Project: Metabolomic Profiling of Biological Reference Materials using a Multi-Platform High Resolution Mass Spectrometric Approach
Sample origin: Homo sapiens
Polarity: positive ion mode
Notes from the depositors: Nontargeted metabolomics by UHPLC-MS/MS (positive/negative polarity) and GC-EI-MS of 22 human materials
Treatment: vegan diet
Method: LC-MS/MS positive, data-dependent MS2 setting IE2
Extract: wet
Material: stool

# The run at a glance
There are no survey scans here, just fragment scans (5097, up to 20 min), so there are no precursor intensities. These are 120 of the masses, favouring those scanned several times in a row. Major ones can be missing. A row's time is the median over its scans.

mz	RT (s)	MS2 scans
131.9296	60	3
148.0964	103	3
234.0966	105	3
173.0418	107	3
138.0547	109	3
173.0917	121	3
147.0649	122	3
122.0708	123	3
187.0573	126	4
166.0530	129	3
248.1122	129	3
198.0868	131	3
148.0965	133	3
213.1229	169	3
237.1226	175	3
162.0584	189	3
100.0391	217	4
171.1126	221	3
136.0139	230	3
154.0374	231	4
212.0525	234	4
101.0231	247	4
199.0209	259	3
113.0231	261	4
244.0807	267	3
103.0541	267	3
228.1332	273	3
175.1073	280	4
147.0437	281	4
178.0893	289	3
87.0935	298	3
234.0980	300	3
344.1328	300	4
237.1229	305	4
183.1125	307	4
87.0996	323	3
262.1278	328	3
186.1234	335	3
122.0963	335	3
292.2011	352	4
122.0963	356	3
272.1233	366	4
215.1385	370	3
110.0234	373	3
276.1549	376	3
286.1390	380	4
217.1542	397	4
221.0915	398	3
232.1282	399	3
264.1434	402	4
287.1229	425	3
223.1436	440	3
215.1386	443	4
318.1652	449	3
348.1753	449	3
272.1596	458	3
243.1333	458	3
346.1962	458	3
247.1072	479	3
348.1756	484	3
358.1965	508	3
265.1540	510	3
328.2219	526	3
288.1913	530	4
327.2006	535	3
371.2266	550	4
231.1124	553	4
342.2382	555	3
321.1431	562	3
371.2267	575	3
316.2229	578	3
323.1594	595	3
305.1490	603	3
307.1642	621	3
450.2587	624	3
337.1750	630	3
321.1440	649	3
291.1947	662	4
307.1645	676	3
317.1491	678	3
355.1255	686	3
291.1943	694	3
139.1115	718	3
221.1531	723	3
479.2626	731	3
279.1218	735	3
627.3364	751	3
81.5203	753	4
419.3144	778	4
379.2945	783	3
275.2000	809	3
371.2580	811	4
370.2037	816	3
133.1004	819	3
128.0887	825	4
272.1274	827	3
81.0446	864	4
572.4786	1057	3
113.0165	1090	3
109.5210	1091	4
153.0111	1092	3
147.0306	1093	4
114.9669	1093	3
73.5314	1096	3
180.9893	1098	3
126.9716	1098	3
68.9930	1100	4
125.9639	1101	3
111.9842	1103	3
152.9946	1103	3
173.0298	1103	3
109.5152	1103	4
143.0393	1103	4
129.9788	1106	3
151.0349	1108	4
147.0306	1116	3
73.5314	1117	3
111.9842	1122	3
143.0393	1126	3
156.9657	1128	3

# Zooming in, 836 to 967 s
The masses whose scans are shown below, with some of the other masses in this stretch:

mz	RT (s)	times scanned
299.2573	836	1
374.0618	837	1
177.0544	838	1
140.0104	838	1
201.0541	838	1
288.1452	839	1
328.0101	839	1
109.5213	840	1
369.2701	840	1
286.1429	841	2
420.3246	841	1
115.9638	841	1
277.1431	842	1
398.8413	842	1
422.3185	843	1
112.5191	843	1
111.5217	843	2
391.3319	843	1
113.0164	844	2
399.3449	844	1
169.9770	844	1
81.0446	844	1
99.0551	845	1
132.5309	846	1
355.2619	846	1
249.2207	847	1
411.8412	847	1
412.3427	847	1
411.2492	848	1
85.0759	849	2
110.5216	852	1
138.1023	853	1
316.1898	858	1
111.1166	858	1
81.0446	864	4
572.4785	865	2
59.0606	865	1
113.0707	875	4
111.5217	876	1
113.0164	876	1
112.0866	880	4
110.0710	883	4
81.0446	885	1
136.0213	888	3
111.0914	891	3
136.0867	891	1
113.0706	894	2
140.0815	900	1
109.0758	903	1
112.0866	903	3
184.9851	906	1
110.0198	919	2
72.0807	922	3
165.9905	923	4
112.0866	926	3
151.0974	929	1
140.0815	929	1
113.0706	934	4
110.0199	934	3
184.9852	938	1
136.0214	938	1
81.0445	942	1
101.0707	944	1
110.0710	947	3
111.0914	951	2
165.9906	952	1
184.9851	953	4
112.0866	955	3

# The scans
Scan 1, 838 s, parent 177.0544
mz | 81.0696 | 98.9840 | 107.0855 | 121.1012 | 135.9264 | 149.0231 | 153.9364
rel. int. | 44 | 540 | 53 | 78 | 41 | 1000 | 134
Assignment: Composition C10H9O3+; not identified further.
Assigned peaks:
- m/z 149.0231 C8H5O3+
Ranked candidates for C10H10O4 [M+H-H2O]+:
- Monoethyl phthalate, CCOC(=O)c1ccccc1C(=O)O: 0.26
- other: 0.74

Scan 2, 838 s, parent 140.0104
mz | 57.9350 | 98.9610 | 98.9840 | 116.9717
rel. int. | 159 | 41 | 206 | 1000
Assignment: Likely inorganic or metal-containing ion.

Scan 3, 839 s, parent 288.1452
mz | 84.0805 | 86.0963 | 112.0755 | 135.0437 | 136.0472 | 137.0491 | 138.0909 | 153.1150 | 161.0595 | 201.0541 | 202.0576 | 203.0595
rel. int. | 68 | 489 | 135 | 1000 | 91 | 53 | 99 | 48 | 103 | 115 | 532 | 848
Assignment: By mass alone: 138.0909 C8H12NO+, 112.0755 C6H10NO+, 86.0963 C5H12N+, 84.0805 C5H10N+. Often a marker: 86.0963 (leucine or isoleucine immonium); isomers are possible.

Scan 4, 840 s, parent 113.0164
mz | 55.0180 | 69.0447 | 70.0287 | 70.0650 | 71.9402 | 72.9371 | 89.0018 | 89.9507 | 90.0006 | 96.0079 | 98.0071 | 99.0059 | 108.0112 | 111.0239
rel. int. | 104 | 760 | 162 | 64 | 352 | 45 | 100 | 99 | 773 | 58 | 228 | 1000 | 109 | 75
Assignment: Unknown.

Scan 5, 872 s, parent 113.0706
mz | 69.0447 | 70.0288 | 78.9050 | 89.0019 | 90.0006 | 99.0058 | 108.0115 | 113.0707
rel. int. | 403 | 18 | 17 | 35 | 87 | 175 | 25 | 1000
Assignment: C5H9N2O+; most likely C5H8N2O as [M+H]+. No structure assigned.
Assigned peaks:
- m/z 69.0447 C3H5N2+
- m/z 70.0288 C3H4NO+
- m/z 113.0707 precursor
Ranked candidates for C5H8N2O [M+H]+:
- OCCn1ccnc1: 0.45
- other: 0.55

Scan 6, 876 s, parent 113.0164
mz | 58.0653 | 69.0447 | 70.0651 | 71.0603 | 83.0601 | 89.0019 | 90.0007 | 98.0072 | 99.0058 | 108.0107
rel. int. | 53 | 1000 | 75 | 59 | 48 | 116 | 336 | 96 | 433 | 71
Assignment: Unknown.

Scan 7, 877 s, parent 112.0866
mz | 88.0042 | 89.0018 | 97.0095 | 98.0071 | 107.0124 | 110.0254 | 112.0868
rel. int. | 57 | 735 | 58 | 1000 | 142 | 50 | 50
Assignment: Composition C5H10N3+; not identified further. A better scan would help confirm this. Some main peaks are unassigned, so the spectrum may be mixed.

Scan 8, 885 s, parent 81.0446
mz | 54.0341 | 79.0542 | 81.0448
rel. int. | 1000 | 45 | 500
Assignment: Neutral losses: HCN to 54.0341. By mass alone: 54.0341 C3H4N+. Tentative formulas, best first: C4H5N2+, score 0.77. If right, neutral C4H4N2, [M+H]+.

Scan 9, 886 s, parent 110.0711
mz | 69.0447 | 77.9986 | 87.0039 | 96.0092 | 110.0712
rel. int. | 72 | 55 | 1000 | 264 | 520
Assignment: Tentative composition C5H8N3+. A better scan would help confirm this. Some main peaks are unassigned, so the spectrum may be mixed.

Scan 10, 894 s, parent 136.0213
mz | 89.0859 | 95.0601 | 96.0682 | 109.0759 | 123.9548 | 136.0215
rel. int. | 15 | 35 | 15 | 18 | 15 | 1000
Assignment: Tentative composition C7H6NS+.

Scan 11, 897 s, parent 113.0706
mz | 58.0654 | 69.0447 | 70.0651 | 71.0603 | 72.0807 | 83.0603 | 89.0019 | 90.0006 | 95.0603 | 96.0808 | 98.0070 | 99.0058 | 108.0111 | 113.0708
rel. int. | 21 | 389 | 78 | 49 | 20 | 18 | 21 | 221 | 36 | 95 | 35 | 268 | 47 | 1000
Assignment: C5H9N2O+; most likely C5H8N2O as [M+H]+. No structure assigned.

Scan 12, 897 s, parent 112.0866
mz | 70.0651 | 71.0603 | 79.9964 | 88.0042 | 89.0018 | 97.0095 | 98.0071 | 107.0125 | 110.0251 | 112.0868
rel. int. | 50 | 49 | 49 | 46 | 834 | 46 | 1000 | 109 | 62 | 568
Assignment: C5H10N3+; most likely C5H9N3 as [M+H]+. No structure assigned. Some main peaks are unassigned, so the spectrum may be mixed.

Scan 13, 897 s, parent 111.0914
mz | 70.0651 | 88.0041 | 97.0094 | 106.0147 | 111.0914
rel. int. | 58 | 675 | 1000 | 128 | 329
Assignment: Composition C6H11N2+; not identified further. A better scan would help confirm this. Some main peaks are unassigned, so the spectrum may be mixed.

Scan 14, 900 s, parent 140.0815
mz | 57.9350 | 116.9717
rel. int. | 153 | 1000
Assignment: C6H10N3O+; most likely C6H9N3O as [M+H]+. No structure assigned. Some main peaks are unassigned, so the spectrum may be mixed.

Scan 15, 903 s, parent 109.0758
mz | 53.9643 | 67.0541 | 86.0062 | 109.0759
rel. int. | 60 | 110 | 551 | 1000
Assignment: C6H9N2+; most likely C6H8N2 as [M+H]+. No structure assigned.

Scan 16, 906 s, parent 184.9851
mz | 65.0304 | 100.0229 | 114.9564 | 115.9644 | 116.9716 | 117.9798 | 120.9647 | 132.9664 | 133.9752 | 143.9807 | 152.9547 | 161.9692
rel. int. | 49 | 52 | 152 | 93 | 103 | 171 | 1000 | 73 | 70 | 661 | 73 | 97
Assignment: Likely inorganic or metal-containing ion.

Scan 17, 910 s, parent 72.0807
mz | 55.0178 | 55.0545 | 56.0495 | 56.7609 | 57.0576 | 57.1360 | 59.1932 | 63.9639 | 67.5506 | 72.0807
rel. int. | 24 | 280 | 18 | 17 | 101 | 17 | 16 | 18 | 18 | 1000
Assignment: C4H10N+; most likely C4H9N as [M+H]+. No structure assigned.
Assigned peaks:
- m/z 55.0545 C4H7+
- m/z 56.0495 C3H6N+
- m/z 72.0807 precursor
Ranked candidates:
- Pyrrolidine, C1CCNC1 as [M+H]+: 0.37
- 1-amino-2-methylpropan-2-ol, CC(C)(O)CN as [M+H-H2O]+: 0.05
- other: 0.58

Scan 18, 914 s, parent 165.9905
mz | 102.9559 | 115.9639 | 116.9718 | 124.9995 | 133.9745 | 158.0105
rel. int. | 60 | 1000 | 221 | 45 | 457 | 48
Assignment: Likely inorganic or metal-containing ion.

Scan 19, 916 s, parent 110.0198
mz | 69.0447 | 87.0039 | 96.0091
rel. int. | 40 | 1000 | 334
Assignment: Likely inorganic or metal-containing ion.

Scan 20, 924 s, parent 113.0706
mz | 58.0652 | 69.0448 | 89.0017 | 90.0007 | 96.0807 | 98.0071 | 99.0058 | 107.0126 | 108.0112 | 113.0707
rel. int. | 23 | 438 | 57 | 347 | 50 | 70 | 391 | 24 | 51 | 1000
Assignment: C5H9N2O+; most likely C5H8N2O as [M+H]+. No structure assigned.

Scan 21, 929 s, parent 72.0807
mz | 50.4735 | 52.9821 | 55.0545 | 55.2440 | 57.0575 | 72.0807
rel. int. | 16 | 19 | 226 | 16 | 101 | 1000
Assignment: C4H10N+; most likely C4H9N as [M+H]+. No structure assigned.
Assigned peaks:
- m/z 55.0545 C4H7+
- m/z 72.0807 precursor
Ranked candidates for C4H9N [M+H]+:
- Pyrrolidine, C1CCNC1: 0.16
- N-methylprop-1-en-2-amine, C=C(C)NC: 0.04
- other: 0.80

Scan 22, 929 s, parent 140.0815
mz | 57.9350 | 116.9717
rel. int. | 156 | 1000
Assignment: C6H10N3O+; most likely C6H9N3O as [M+H]+. No structure assigned. Some main peaks are unassigned, so the spectrum may be mixed.

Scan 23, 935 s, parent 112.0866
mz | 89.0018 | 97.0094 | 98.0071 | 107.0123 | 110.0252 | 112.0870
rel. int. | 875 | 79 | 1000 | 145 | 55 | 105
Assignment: C5H10N3+; most likely C5H9N3 as [M+H]+. No structure assigned. Some main peaks are unassigned, so the spectrum may be mixed.

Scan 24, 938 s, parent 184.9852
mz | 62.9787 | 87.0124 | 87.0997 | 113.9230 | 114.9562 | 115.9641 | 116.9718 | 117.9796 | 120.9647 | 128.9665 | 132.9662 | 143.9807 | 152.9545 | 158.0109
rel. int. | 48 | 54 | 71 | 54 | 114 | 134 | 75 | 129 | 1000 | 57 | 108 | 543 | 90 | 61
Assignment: Likely inorganic or metal-containing ion.

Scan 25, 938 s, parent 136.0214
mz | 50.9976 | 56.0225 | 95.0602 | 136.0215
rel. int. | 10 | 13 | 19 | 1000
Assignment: Tentative composition C7H6NS+.

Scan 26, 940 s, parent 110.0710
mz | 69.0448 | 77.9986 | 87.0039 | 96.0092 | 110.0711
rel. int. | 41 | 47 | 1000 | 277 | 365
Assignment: Tentative composition C5H8N3+. A better scan would help confirm this. Some main peaks are unassigned, so the spectrum may be mixed.

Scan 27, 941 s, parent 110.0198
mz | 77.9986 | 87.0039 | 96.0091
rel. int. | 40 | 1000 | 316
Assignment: Likely inorganic or metal-containing ion.

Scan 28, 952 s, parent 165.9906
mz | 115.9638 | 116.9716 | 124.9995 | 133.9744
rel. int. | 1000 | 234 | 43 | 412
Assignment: Likely inorganic or metal-containing ion.

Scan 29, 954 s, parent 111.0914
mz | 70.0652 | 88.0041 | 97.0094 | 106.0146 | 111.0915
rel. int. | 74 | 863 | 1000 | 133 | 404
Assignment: Tentative composition C6H11N2+. May be an in-source fragment. Some main peaks are unassigned, so the spectrum may be mixed.

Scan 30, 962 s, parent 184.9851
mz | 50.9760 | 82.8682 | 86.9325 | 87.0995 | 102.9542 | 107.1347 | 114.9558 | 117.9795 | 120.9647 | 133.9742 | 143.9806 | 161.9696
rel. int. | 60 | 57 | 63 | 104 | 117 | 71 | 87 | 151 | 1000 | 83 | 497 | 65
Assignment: Likely inorganic or metal-containing ion.

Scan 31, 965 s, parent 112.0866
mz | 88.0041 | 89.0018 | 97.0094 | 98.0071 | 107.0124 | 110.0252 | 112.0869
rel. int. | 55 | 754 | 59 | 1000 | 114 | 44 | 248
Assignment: C5H10N3+; most likely C5H9N3 as [M+H]+. No structure assigned. Some main peaks are unassigned, so the spectrum may be mixed.

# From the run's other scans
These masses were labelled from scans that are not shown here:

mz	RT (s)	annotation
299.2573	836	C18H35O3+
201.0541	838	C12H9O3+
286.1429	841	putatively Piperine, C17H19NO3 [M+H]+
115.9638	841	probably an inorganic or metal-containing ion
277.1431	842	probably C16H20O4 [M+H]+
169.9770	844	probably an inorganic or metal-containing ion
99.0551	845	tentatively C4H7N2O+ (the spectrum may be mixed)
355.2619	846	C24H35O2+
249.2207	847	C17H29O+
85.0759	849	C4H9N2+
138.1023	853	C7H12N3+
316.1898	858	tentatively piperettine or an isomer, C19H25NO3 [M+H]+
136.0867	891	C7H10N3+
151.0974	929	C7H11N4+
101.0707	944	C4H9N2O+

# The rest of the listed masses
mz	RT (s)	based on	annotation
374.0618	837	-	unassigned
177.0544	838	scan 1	C10H9O3+
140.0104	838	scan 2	probably an inorganic or metal-containing ion
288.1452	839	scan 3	unassigned
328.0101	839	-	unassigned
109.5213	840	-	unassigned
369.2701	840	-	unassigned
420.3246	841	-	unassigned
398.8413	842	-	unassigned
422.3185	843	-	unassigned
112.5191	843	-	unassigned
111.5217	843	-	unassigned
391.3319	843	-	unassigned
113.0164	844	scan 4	unassigned
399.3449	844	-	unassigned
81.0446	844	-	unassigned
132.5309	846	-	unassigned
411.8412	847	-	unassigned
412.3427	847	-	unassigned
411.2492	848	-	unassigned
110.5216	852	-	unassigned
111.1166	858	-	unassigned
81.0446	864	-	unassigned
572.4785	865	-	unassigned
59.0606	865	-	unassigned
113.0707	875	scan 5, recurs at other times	probably C5H8N2O [M+H]+ (perhaps background, or a peak's tail)
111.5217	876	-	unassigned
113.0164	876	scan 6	unassigned
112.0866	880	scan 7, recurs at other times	probably C5H10N3+ (the spectrum may be mixed) (perhaps background, or a peak's tail)
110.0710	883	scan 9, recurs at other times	tentatively C5H8N3+ (the spectrum may be mixed) (perhaps background, or a peak's tail)
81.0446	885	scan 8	unassigned
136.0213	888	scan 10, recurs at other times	tentatively C7H6NS+ (perhaps background, or a peak's tail)
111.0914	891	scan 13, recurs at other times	probably C6H11N2+ (the spectrum may be mixed) (perhaps background, or a peak's tail)
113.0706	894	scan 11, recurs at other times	probably C5H8N2O [M+H]+ (perhaps background, or a peak's tail)
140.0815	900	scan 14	probably C6H9N3O [M+H]+ (the spectrum may be mixed)
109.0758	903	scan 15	probably C6H8N2 [M+H]+
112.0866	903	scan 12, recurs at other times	probably C5H9N3 [M+H]+ (the spectrum may be mixed) (perhaps background, or a peak's tail)
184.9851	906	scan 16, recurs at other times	probably an inorganic or metal-containing ion (perhaps background, or a peak's tail)
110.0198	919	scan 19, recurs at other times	probably an inorganic or metal-containing ion (perhaps background, or a peak's tail)
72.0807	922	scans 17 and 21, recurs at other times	probably C4H9N [M+H]+ (perhaps background, or a peak's tail)
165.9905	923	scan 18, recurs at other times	probably an inorganic or metal-containing ion (perhaps background, or a peak's tail)
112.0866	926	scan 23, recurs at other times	probably C5H9N3 [M+H]+ (the spectrum may be mixed) (perhaps background, or a peak's tail)
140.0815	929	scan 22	probably C6H9N3O [M+H]+ (the spectrum may be mixed)
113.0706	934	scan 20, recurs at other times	probably C5H8N2O [M+H]+ (perhaps background, or a peak's tail)
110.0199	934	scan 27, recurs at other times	probably an inorganic or metal-containing ion (perhaps background, or a peak's tail)
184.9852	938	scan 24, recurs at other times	probably an inorganic or metal-containing ion (perhaps background, or a peak's tail)
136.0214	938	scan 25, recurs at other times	tentatively C7H6NS+ (perhaps background, or a peak's tail)
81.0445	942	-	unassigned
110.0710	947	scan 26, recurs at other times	tentatively C5H8N3+ (the spectrum may be mixed) (perhaps background, or a peak's tail)
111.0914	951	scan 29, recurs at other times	tentatively C6H11N2+ (the spectrum may be mixed) (perhaps background, or a peak's tail)
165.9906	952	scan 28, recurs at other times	probably an inorganic or metal-containing ion (perhaps background, or a peak's tail)
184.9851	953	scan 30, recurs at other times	probably an inorganic or metal-containing ion (perhaps background, or a peak's tail)
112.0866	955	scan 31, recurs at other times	probably C5H9N3 [M+H]+ (the spectrum may be mixed) (perhaps background, or a peak's tail)